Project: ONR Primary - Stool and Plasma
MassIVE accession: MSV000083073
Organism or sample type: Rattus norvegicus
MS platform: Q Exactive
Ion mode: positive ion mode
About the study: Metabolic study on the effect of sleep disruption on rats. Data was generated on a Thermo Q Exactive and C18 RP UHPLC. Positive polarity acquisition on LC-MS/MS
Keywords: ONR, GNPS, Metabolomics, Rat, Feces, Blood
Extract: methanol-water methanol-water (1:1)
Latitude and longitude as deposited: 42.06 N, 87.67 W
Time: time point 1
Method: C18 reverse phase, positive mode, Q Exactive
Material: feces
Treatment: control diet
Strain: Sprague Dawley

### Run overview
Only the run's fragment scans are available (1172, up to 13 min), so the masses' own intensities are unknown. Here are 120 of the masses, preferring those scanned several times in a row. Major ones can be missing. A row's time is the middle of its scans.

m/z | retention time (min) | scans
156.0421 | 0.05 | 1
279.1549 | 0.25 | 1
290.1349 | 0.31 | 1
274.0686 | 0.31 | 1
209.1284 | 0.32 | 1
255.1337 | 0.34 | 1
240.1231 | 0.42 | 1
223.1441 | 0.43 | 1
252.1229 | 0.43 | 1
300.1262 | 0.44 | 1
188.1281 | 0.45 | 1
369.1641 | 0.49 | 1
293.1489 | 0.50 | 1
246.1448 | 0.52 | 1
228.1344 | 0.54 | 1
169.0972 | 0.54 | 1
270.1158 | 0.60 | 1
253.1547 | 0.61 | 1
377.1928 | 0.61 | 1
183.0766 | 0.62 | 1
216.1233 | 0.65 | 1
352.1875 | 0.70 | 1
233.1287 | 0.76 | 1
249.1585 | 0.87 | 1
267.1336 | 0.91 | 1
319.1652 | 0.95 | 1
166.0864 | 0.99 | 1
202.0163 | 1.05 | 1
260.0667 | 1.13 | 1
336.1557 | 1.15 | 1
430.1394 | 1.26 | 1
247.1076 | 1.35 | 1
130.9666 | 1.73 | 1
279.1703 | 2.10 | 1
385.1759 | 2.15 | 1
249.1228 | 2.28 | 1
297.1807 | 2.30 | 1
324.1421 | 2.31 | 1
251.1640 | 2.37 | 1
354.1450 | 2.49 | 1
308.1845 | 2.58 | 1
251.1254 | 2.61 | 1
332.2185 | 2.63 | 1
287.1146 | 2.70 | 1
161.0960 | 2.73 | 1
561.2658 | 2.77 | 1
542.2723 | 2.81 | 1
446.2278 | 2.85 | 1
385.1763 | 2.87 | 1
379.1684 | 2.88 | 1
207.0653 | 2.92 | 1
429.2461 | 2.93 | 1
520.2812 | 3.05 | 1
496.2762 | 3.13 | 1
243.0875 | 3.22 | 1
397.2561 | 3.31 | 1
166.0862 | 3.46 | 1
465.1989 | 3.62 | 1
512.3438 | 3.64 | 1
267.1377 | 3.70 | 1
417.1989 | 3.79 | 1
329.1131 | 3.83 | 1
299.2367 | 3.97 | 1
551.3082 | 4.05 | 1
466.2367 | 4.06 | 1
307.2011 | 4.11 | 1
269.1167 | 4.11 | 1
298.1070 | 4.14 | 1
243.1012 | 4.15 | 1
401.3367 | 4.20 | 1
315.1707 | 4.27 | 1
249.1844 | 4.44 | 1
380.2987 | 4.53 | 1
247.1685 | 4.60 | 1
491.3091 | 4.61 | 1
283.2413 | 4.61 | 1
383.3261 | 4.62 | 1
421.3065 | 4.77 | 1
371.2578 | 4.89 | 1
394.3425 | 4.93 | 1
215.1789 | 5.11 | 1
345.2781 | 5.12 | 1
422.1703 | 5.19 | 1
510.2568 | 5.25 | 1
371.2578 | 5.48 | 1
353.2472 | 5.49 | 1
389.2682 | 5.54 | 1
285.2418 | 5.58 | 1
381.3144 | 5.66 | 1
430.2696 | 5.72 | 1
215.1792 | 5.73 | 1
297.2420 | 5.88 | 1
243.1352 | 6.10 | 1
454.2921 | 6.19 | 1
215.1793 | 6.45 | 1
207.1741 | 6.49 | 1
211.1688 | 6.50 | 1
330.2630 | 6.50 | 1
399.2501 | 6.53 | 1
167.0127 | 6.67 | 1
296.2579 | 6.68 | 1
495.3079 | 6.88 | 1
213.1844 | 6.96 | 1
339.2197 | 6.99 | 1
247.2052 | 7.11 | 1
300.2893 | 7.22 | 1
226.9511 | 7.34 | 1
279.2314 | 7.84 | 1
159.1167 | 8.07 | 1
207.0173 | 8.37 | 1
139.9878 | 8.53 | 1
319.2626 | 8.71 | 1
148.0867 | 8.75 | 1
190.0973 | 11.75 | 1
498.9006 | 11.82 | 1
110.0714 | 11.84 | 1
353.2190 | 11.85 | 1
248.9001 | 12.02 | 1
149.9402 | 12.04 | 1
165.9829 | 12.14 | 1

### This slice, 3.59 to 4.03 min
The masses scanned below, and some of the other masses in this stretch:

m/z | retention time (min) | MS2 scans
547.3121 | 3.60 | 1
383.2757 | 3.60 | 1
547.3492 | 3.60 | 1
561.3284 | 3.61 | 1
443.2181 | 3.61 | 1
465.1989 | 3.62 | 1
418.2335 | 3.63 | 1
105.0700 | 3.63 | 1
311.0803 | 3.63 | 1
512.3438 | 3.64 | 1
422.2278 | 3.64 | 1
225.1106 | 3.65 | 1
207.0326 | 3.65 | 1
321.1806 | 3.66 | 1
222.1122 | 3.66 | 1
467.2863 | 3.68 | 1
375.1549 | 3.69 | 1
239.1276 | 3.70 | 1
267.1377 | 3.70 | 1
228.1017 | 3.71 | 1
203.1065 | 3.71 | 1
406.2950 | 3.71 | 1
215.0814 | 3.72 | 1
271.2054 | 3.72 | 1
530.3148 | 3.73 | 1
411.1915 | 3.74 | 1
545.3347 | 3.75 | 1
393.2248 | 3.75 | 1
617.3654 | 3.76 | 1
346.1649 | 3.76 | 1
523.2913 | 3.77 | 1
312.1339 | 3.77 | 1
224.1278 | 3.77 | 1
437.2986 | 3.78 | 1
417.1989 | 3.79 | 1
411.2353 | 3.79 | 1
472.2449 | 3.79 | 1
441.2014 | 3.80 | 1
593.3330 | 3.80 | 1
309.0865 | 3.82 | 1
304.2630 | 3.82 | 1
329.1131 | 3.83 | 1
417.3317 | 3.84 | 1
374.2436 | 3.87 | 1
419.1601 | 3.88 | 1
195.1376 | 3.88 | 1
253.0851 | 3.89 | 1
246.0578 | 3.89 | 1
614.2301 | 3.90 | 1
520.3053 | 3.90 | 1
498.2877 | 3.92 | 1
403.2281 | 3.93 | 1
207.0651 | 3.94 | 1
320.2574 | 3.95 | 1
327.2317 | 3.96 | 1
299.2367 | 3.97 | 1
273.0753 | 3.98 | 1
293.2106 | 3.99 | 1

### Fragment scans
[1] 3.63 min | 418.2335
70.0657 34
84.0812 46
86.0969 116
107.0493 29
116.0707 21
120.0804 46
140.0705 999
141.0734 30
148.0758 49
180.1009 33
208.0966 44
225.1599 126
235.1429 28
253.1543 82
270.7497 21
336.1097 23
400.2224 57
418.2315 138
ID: Ion C22H32N3O5+, likely [M+H]+ of C22H31N3O5; structure open.
Peaks: 84.0812: C5H10N+ | 86.0969: C5H12N+ | 120.0804: C8H10N+ | 140.0705: C7H10NO2+ | 148.0758: C9H10NO+ | 208.0966: C11H14NO3+ | 225.1599: C12H21N2O2+ loss of C10H11NO3 | 253.1543: C13H21N2O3+ loss of C9H11NO2 | 400.2224: C22H30N3O4+ loss of H2O | 418.2315: C22H32N3O5+ (precursor)
Candidates for C22H31N3O5 [M+H]+, with the chance of each: CCC(C)C(NC(=O)C1CCCN1C(C)=O)C(=O)NC(Cc1ccccc1)C(=O)O (in silico) (0.10) | CC(=O)N1CCCC1C(=O)NC(CC(C)C)C(=O)NC(Cc1ccccc1)C(=O)O (in silico) (0.04) | CC(=O)N1CCCC1C(=O)NC(Cc1ccccc1)C(=O)NC(CC(C)C)C(=O)O (0.03) | none of these (0.83)

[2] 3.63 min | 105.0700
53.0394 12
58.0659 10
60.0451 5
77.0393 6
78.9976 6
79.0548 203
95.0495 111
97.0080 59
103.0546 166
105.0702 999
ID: The ion is C8H9+.

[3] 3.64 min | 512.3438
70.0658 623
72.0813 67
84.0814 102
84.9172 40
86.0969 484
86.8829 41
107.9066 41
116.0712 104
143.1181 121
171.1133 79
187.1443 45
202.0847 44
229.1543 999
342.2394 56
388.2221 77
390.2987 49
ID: Ion C25H46N5O6+, likely [M+H]+ of C25H45N5O6; structure open.
Peaks: 70.0658: C4H8N+ | 72.0813: C4H10N+ | 84.0814: C5H10N+ | 86.0969: C5H12N+ | 116.0712: C5H10NO2+ | 143.1181: C7H15N2O+ | 171.1133: C8H15N2O2+ | 187.1443: C9H19N2O2+ | 229.1543: C11H21N2O3+ | 342.2394: C17H32N3O4+ loss of C8H14N2O2

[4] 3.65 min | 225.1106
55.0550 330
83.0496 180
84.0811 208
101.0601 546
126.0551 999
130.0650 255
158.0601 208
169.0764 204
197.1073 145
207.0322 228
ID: Small ions: 130.0650 C9H8N+, 101.0601 C5H9O2+, 84.0811 C5H10N+, 83.0496 C5H7O+.

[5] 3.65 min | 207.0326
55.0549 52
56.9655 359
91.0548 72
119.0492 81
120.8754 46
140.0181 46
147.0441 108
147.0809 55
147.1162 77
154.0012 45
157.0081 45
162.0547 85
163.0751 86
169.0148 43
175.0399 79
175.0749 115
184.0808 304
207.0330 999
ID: Likely calcium adduct ion: CaC9H11O3+.

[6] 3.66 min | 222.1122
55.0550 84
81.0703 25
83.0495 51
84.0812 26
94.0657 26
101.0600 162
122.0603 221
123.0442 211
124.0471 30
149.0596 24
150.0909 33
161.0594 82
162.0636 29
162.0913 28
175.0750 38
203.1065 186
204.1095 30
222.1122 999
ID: The ion is C12H16NO3+.
Peaks: 55.0550: C4H7+ loss of C8H9NO3 | 81.0703: C6H9+ loss of C6H7NO3 | 83.0495: C5H7O+ loss of C7H9NO2 | 84.0812: C5H10N+ loss of C7H6O3 | 94.0657: C6H8N+ loss of C6H8O3 | 101.0600: C5H9O2+ loss of C7H7NO | 122.0603: C7H8NO+ loss of C5H8O2 | 123.0442: C7H7O2+ loss of C5H9NO | 149.0596: C9H9O2+ loss of C3H7NO | 150.0909: C9H12NO+ loss of C3H4O2 | 161.0594: C10H9O2+ loss of C2H7NO | 162.0913: C10H12NO+ loss of C2H4O2 | 175.0750: C11H11O2+ loss of CH5NO | 222.1122: C12H16NO3+ (precursor)

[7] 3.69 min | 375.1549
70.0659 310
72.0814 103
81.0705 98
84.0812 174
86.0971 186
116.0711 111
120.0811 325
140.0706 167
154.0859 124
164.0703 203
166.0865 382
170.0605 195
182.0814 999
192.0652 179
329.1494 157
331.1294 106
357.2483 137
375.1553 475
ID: Ion C19H23N2O6+, likely [M+H]+ of C19H22N2O6; structure open.
Peaks: 70.0659: C4H8N+ | 72.0814: C4H10N+ | 81.0705: C6H9+ | 84.0812: C5H10N+ | 86.0971: C5H12N+ | 116.0711: C5H10NO2+ | 120.0811: C8H10N+ | 140.0706: C7H10NO2+ | 154.0859: C8H12NO2+ | 164.0703: C9H10NO2+ | 166.0865: C9H12NO2+ | 170.0605: C11H8NO+ | 182.0814: C9H12NO3+ loss of C10H11NO3 | 192.0652: C10H10NO3+ loss of C9H13NO3 | 329.1494: C18H21N2O4+ loss of CH2O2 | 331.1294: C17H19N2O5+ loss of C2H4O | 375.1553: C19H23N2O6+ (precursor)

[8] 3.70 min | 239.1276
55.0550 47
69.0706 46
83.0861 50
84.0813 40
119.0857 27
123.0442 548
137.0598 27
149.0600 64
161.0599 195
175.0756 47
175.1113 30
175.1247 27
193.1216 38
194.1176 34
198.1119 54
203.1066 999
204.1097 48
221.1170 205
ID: Ion C13H19O4+, likely [M+H]+ of C13H18O4; structure open.
Peaks: 55.0550: C4H7+ loss of C9H12O4 | 69.0706: C5H9+ loss of C8H10O4 | 83.0861: C6H11+ loss of C7H8O4 | 123.0442: C7H7O2+ loss of C6H12O2 | 149.0600: C9H9O2+ loss of C4H10O2 | 161.0599: C10H9O2+ | 175.0756: C11H11O2+ | 203.1066: C13H15O2+ loss of 2 H2O | 221.1170: C13H17O3+ loss of H2O
Candidates for C13H18O4 [M+H]+, with the chance of each: 7-(3,5-dihydroxyphenyl)heptanoic acid, O=C(O)CCCCCCc1cc(O)cc(O)c1 (in silico) (0.19) | none of these (0.81)

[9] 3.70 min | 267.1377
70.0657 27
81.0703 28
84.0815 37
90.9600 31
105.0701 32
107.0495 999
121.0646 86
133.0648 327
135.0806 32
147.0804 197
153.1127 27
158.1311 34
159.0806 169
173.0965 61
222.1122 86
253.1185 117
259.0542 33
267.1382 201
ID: The ion is C18H19O2+.
Peaks: 107.0495: C7H7O+ loss of C11H12O | 121.0646: C8H9O+ loss of C10H10O | 133.0648: C9H9O+ loss of C9H10O | 147.0804: C10H11O+ loss of C8H8O | 159.0806: C11H11O+ loss of C7H8O | 173.0965: C12H13O+ loss of C6H6O | 267.1382: C18H19O2+ (precursor)

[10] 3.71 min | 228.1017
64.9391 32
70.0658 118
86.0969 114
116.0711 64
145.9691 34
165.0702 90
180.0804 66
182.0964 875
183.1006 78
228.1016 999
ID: Ion C14H14NO2+, likely [M+H]+ of C14H13NO2; structure open.
Peaks: 70.0658: C4H8N+ loss of C10H6O2 | 165.0702: C13H9+ loss of CH5NO2 | 180.0804: C13H10N+ loss of CH4O2 | 182.0964: C13H12N+ loss of CH2O2 | 228.1016: C14H14NO2+ (precursor)

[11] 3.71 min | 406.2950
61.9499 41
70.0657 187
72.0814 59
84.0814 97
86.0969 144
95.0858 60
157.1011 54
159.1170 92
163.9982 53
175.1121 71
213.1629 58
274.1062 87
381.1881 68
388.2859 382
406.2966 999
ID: Ion formula probably C24H40NO4+.
Peaks: 70.0657: C4H8N+ | 72.0814: C4H10N+ | 84.0814: C5H10N+ | 86.0969: C5H12N+ | 95.0858: C7H11+ | 157.1011: C12H13+ | 159.1170: C12H15+ | 175.1121: C12H15O+ | 388.2859: C24H38NO3+ loss of H2O | 406.2966: C24H40NO4+ (precursor)
Candidates for C24H39NO4 [M+H]+, with the chance of each: CC(CCC(=O)O)C1CCC2C3C(=NO)CC4CC(O)CCC4(C)C3CCC12C (0.07) | COCCNC(C)C1CCC2C3=CC(=O)C4CC(O)C(O)CC4(C)C3CCC21C (0.03) | none of these (0.90)

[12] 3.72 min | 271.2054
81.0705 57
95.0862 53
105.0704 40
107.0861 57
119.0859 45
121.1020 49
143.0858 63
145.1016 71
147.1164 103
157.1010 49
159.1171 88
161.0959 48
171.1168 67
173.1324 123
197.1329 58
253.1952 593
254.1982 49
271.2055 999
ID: The ion is C19H27O+. Class: Steroids and steroid derivatives.
Peaks: 81.0705: C6H9+ loss of C13H18O | 95.0862: C7H11+ loss of C12H16O | 105.0704: C8H9+ loss of C11H18O | 107.0861: C8H11+ loss of C11H16O | 119.0859: C9H11+ loss of C10H16O | 121.1020: C9H13+ loss of C10H14O | 143.0858: C11H11+ loss of C8H16O | 145.1016: C11H13+ loss of C8H14O | 147.1164: C11H15+ loss of C8H12O | 157.1010: C12H13+ loss of C7H14O | 159.1171: C12H15+ loss of C7H12O | 161.0959: C11H13O+ loss of C8H14 | 171.1168: C13H15+ loss of C6H12O | 173.1324: C13H17+ loss of C6H10O | 197.1329: C15H17+ loss of C4H10O | 253.1952: C19H25+ loss of H2O | 271.2055: C19H27O+ (precursor)

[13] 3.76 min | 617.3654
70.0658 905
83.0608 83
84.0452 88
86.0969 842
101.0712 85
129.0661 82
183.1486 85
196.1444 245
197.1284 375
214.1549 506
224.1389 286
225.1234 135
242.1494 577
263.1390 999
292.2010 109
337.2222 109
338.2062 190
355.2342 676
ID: Ion C31H49N6O7+, likely [M+H]+ of C31H48N6O7; structure open. Class: Polypeptides.
Peaks: 70.0658: C4H8N+ | 83.0608: C4H7N2+ | 84.0452: C4H6NO+ | 86.0969: C5H12N+ | 101.0712: C4H9N2O+ | 129.0661: C5H9N2O2+ | 183.1486: C10H19N2O+ | 196.1444: C10H18N3O+ | 197.1284: C10H17N2O2+ | 214.1549: C10H20N3O2+ | 224.1389: C11H18N3O2+ | 225.1234: C11H17N2O3+ | 263.1390: C14H19N2O3+ | 292.2010: C14H24N6O+• | 337.2222: C16H33O7+ | 355.2342: C17H31N4O4+

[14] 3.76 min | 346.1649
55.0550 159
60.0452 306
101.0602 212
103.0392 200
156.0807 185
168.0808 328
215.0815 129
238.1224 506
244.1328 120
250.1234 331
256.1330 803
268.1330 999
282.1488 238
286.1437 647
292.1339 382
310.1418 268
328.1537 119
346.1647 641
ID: Ion C19H24NO5+, likely [M+H]+ of C19H23NO5; structure open.
Peaks: 55.0550: C4H7+ | 60.0452: C2H6NO+ | 101.0602: C5H9O2+ | 103.0392: C4H7O3+ | 156.0807: C11H10N+ loss of C8H14O5 | 168.0808: C12H10N+ loss of C7H14O5 | 238.1224: C16H16NO+ loss of C3H8O4 | 244.1328: C15H18NO2+ loss of C4H6O3 | 250.1234: C17H16NO+ | 256.1330: C16H18NO2+ loss of C3H6O3 | 268.1330: C17H18NO2+ loss of C2H6O3 | 282.1488: C18H20NO2+ loss of CH2O2 + H2O | 286.1437: C17H20NO3+ loss of C2H4O2 | 292.1339: C19H18NO2+ loss of 3 H2O | 328.1537: C19H22NO4+ loss of H2O | 346.1647: C19H24NO5+ (precursor)

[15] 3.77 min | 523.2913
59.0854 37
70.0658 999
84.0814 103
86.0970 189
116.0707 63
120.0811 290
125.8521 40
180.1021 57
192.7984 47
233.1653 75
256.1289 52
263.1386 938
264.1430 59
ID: The ion is C29H39N4O5+.
Peaks: 70.0658: C4H8N+ | 84.0814: C5H10N+ | 86.0970: C5H12N+ | 116.0707: C5H10NO2+ | 120.0811: C8H10N+ | 180.1021: C10H14NO2+ | 233.1653: C14H21N2O+ | 256.1289: C11H18N3O4+ | 263.1386: C14H19N2O3+

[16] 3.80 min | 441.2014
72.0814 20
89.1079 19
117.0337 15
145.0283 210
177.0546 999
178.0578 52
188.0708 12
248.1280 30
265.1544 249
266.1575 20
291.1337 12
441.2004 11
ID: C24H28N2O6, seen as [M+H]+. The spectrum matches Diferuloyl putrescine, c1cc(O)c(OC)cc1C=CC(=O)NCCCCNC(=O)C=Cc1ccc(O)c(OC)c1 (MSI level 2).
Peaks: 117.0337: C8H5O+ | 145.0283: C9H5O2+ | 177.0546: C10H9O3+ feruloyl acylium | 248.1280: C14H18NO3+ (*CCCCNC(=O)C=Cc1ccc(O)c(OC)c1) | 265.1544: C14H21N2O3+ (*NCCCCNC(=O)C=Cc1ccc(O)c(OC)c1) | 291.1337: C15H19N2O4+ (*C(=O)NCCCCNC(=O)C=Cc1ccc(O)c(OC)c1) | 441.2004: C24H29N2O6+ (precursor)

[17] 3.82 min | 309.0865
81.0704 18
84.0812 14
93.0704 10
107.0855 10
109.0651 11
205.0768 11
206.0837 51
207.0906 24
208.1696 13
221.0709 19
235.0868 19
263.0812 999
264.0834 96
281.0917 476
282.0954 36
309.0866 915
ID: The ion is C17H13N2O4+.
Peaks: 263.0812: C16H11N2O2+ loss of CH2O2 | 281.0917: C16H13N2O3+ loss of CO | 309.0866: C17H13N2O4+ (precursor)

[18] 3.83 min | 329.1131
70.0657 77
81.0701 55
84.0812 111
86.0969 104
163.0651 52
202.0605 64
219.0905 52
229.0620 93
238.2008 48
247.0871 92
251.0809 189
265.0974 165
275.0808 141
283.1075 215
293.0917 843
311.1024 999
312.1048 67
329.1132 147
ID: Ion C17H17N2O5+, likely [M+H]+ of C17H16N2O5; structure open. Class: Harmala alkaloids.
Peaks: 70.0657: C4H8N+ | 81.0701: C6H9+ | 84.0812: C5H10N+ | 229.0620: C12H9N2O3+ loss of C5H8O2 | 247.0871: C16H11N2O+ | 265.0974: C16H13N2O2+ loss of CH2O2 + H2O | 283.1075: C16H15N2O3+ loss of CH2O2 | 293.0917: C17H13N2O3+ loss of 2 H2O | 311.1024: C17H15N2O4+ loss of H2O | 329.1132: C17H17N2O5+ (precursor)
Candidates for C17H16N2O5 [M+H]+, with the chance of each: O=C(O)c1cc2c([nH]c3ccccc32)c(C(=O)CCC(O)CO)n1 (in silico) (0.17) | none of these (0.83)

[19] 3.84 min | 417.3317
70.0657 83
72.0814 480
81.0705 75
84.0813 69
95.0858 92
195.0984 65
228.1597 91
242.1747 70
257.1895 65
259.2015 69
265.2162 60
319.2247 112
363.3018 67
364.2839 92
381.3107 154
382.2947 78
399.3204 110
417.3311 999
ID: The ion is C22H45N2O5+.
Peaks: 70.0657: C4H8N+ | 72.0814: C4H10N+ | 81.0705: C6H9+ | 84.0813: C5H10N+ | 95.0858: C7H11+ | 195.0984: C6H15N2O5+ | 228.1597: C12H22NO3+ loss of C10H23NO2 | 242.1747: C13H24NO3+ loss of C9H21NO2 | 259.2015: C13H27N2O3+ loss of C9H18O2 | 363.3018: C22H39N2O2+ loss of 3 H2O | 364.2839: C22H38NO3+ loss of 2 H2O + NH3 | 381.3107: C22H41N2O3+ loss of 2 H2O | 382.2947: C22H40NO4+ loss of H2O + NH3 | 417.3311: C22H45N2O5+ (precursor)

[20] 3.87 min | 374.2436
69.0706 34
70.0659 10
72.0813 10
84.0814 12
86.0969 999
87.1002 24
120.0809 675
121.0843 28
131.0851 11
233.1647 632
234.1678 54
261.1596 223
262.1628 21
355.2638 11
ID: The ion is C21H32N3O3+.
Peaks: 86.0969: C5H12N+ | 120.0809: C8H10N+ | 233.1647: C14H21N2O+ loss of C7H11NO2 | 261.1596: C15H21N2O2+ loss of C6H11NO

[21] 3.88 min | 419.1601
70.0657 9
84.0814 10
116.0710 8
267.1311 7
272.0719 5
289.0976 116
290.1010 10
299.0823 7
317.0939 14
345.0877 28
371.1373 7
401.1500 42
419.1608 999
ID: Ion C19H28N2NaO5S+, likely [M+Na]+ of C19H28N2O5S; structure open.
Peaks: 70.0657: C4H8N+ | 84.0814: C5H10N+ | 116.0710: C5H10NO2+ | 267.1311: C11H20N2NaO4+ loss of C8H8OS | 272.0719: C13H15NNaO2S+ loss of C6H13NO3 | 289.0976: C13H18N2NaO2S+ loss of C6H10O3 | 299.0823: C14H16N2NaO2S+ loss of C5H12O3 | 317.0939: C14H18N2NaO3S+ loss of C5H10O2 | 345.0877: C15H18N2NaO4S+ loss of C4H10O | 401.1500: C19H26N2NaO4S+ loss of H2O | 419.1608: C19H28N2NaO5S+ (precursor)
Candidates for C19H28N2O5S [M+Na]+, with the chance of each: CC(C)(CO)C(O)C(=O)NCCC(=O)NCCSC(=O)Cc1ccccc1 (in silico) (0.21) | none of these (0.79)

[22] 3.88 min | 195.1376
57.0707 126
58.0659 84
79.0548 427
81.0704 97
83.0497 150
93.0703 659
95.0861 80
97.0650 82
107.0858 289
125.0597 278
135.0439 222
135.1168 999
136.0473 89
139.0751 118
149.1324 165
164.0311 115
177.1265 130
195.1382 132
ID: Ion C12H19O2+, likely [M+H]+ of C12H18O2; structure open.
Peaks: 57.0707: C4H9+ loss of C8H10O2 | 79.0548: C6H7+ loss of C6H12O2 | 81.0704: C6H9+ loss of C6H10O2 | 83.0497: C5H7O+ loss of C7H12O | 93.0703: C7H9+ loss of C5H10O2 | 95.0861: C7H11+ loss of C5H8O2 | 97.0650: C6H9O+ loss of C6H10O | 107.0858: C8H11+ loss of C4H8O2 | 125.0597: C7H9O2+ loss of C5H10 | 135.1168: C10H15+ loss of C2H4O2 | 139.0751: C8H11O2+ loss of C4H8 | 149.1324: C11H17+ loss of CH2O2 | 195.1382: C12H19O2+ (precursor)

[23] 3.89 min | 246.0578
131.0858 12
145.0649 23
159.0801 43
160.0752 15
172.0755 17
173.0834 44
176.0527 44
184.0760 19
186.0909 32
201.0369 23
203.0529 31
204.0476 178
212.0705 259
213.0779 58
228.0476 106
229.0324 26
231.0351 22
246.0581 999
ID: Ion C13H12NO2S+, likely [M+H]+ of C13H11NO2S; structure open.
Peaks: 131.0858: C10H11+ loss of C3HNO2S | 145.0649: C10H9O+ loss of C3H3NOS | 159.0801: C11H11O+ loss of C2HNOS | 160.0752: C10H10NO+ loss of C3H2OS | 172.0755: C11H10NO+ loss of C2H2OS | 173.0834: C11H11NO+• | 176.0527: C10H10NS+ loss of C3H2O2 | 184.0760: C12H10NO+ loss of CH2OS | 186.0909: C12H12NO+ loss of COS | 201.0369: C12H9OS+ loss of CH3NO | 203.0529: C12H11OS+ loss of HNCO | 204.0476: C11H10NOS+ loss of C2H2O | 212.0705: C13H10NO2+ loss of H2S | 213.0779: C13H11NO2+• | 228.0476: C13H10NOS+ loss of H2O | 229.0324: C13H9O2S+ loss of NH3 | 246.0581: C13H12NO2S+ (precursor)

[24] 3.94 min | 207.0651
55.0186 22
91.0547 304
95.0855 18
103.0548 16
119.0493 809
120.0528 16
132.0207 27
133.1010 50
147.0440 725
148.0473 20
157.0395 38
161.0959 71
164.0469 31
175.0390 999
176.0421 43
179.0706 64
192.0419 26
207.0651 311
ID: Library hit: Sinapic acid; C11H12O5; [M+H-H2O]+; COc1cc(C=CC(=O)O)cc(OC)c1O. Belongs to Phenylpropanoids and polyketides > Cinnamic acids and derivatives.
Peaks: 91.0547: C7H7+ benzyl/tropylium | 103.0548: C8H7+ loss of C3H4O4 | 119.0493: C8H7O+ loss of C3H4O3 | 147.0440: C9H7O2+ coumaroyl acylium | 175.0390: C10H7O3+ loss of CH4O | 179.0706: C10H11O3+ loss of CO | 207.0651: C11H11O4+ (precursor)

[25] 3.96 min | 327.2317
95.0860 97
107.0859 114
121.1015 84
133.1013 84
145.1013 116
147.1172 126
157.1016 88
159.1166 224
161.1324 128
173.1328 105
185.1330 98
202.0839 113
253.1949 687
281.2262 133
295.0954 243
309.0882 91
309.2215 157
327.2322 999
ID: The ion is C22H31O2+.
Peaks: 95.0860: C7H11+ | 107.0859: C8H11+ | 121.1015: C9H13+ | 133.1013: C10H13+ loss of C12H18O2 | 145.1013: C11H13+ loss of C11H18O2 | 147.1172: C11H15+ loss of C11H16O2 | 157.1016: C12H13+ loss of C10H18O2 | 159.1166: C12H15+ loss of C10H16O2 | 161.1324: C12H17+ loss of C10H14O2 | 173.1328: C13H17+ loss of C9H14O2 | 185.1330: C14H17+ loss of C8H14O2 | 253.1949: C19H25+ loss of C3H6O2 | 281.2262: C21H29+ loss of CH2O2 | 309.2215: C22H29O+ loss of H2O | 327.2322: C22H31O2+ (precursor)

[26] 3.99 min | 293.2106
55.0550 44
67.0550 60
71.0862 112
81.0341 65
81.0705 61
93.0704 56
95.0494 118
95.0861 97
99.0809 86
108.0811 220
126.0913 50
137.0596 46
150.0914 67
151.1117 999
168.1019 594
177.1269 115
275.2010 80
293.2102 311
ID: The ion is C18H29O3+.
Peaks: 55.0550: C4H7+ | 67.0550: C5H7+ | 71.0862: C5H11+ | 81.0341: C5H5O+ | 81.0705: C6H9+ | 93.0704: C7H9+ | 95.0494: C6H7O+ loss of C12H22O2 | 95.0861: C7H11+ loss of C11H18O3 | 99.0809: C6H11O+ loss of C12H18O2 | 137.0596: C8H9O2+ loss of C10H20O | 151.1117: C10H15O+ loss of C8H14O2 | 177.1269: C12H17O+ loss of C6H12O2 | 275.2010: C18H27O2+ loss of H2O | 293.2102: C18H29O3+ (precursor)

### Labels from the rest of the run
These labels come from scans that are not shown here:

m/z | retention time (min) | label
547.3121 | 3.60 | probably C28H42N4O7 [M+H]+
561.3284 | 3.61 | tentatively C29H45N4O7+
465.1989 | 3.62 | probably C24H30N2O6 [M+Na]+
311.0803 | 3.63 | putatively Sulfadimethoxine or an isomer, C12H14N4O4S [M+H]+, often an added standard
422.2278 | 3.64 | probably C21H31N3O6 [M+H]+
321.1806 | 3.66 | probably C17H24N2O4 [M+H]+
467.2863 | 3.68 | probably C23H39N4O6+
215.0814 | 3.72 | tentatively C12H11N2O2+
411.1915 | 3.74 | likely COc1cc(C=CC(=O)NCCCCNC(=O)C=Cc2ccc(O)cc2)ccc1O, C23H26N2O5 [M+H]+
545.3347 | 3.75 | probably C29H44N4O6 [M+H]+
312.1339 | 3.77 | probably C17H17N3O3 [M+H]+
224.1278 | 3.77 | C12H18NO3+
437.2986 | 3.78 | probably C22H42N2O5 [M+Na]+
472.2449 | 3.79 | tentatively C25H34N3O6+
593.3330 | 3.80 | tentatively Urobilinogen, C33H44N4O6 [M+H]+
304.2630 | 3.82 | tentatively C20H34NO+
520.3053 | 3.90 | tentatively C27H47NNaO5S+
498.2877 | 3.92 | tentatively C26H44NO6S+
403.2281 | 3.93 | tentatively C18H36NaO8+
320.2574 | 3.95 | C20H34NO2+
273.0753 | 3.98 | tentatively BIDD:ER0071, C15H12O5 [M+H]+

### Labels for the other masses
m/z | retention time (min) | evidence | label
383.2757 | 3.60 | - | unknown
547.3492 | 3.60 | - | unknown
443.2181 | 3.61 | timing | probably [M+H]+ of the molecule that gives 465.1989 (C24H30N2O6)
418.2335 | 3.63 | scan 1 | probably C22H31N3O5 [M+H]+
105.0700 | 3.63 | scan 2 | probably C8H9+
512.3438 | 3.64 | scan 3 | probably C25H45N5O6 [M+H]+
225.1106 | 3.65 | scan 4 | unknown
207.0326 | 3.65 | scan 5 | probably a calcium adduct ion
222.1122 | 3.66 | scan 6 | C12H16NO3+
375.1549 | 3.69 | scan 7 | probably C19H22N2O6 [M+H]+
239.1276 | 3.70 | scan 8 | probably C13H18O4 [M+H]+
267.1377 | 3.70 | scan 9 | C18H19O2+
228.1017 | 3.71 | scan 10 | probably C14H13NO2 [M+H]+
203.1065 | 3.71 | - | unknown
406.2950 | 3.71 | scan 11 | tentatively C24H40NO4+
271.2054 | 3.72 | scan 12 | C19H27O+
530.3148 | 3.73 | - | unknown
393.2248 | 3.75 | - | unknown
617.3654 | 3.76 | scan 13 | probably C31H48N6O7 [M+H]+
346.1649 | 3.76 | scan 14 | probably C19H23NO5 [M+H]+
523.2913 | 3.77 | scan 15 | C29H39N4O5+
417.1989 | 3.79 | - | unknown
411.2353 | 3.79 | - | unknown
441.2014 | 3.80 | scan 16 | putatively Diferuloyl putrescine, C24H28N2O6 [M+H]+
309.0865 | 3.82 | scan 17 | C17H13N2O4+
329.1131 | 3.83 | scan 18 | probably C17H16N2O5 [M+H]+
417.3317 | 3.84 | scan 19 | C22H45N2O5+
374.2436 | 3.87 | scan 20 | C21H32N3O3+
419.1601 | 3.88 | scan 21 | probably C19H28N2O5S [M+Na]+
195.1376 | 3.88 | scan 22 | probably C12H18O2 [M+H]+
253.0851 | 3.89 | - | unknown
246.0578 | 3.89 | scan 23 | probably C13H11NO2S [M+H]+
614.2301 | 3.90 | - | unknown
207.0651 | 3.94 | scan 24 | putatively Sinapic acid, C11H12O5 [M+H-H2O]+
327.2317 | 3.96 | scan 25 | C22H31O2+
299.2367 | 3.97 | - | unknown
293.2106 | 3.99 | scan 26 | C18H29O3+

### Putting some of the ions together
- At 3.62 min, 2 masses probably come from one molecule, C24H30N2O6: 465.1989 [M+Na]+ and 443.2181 [M+H]+.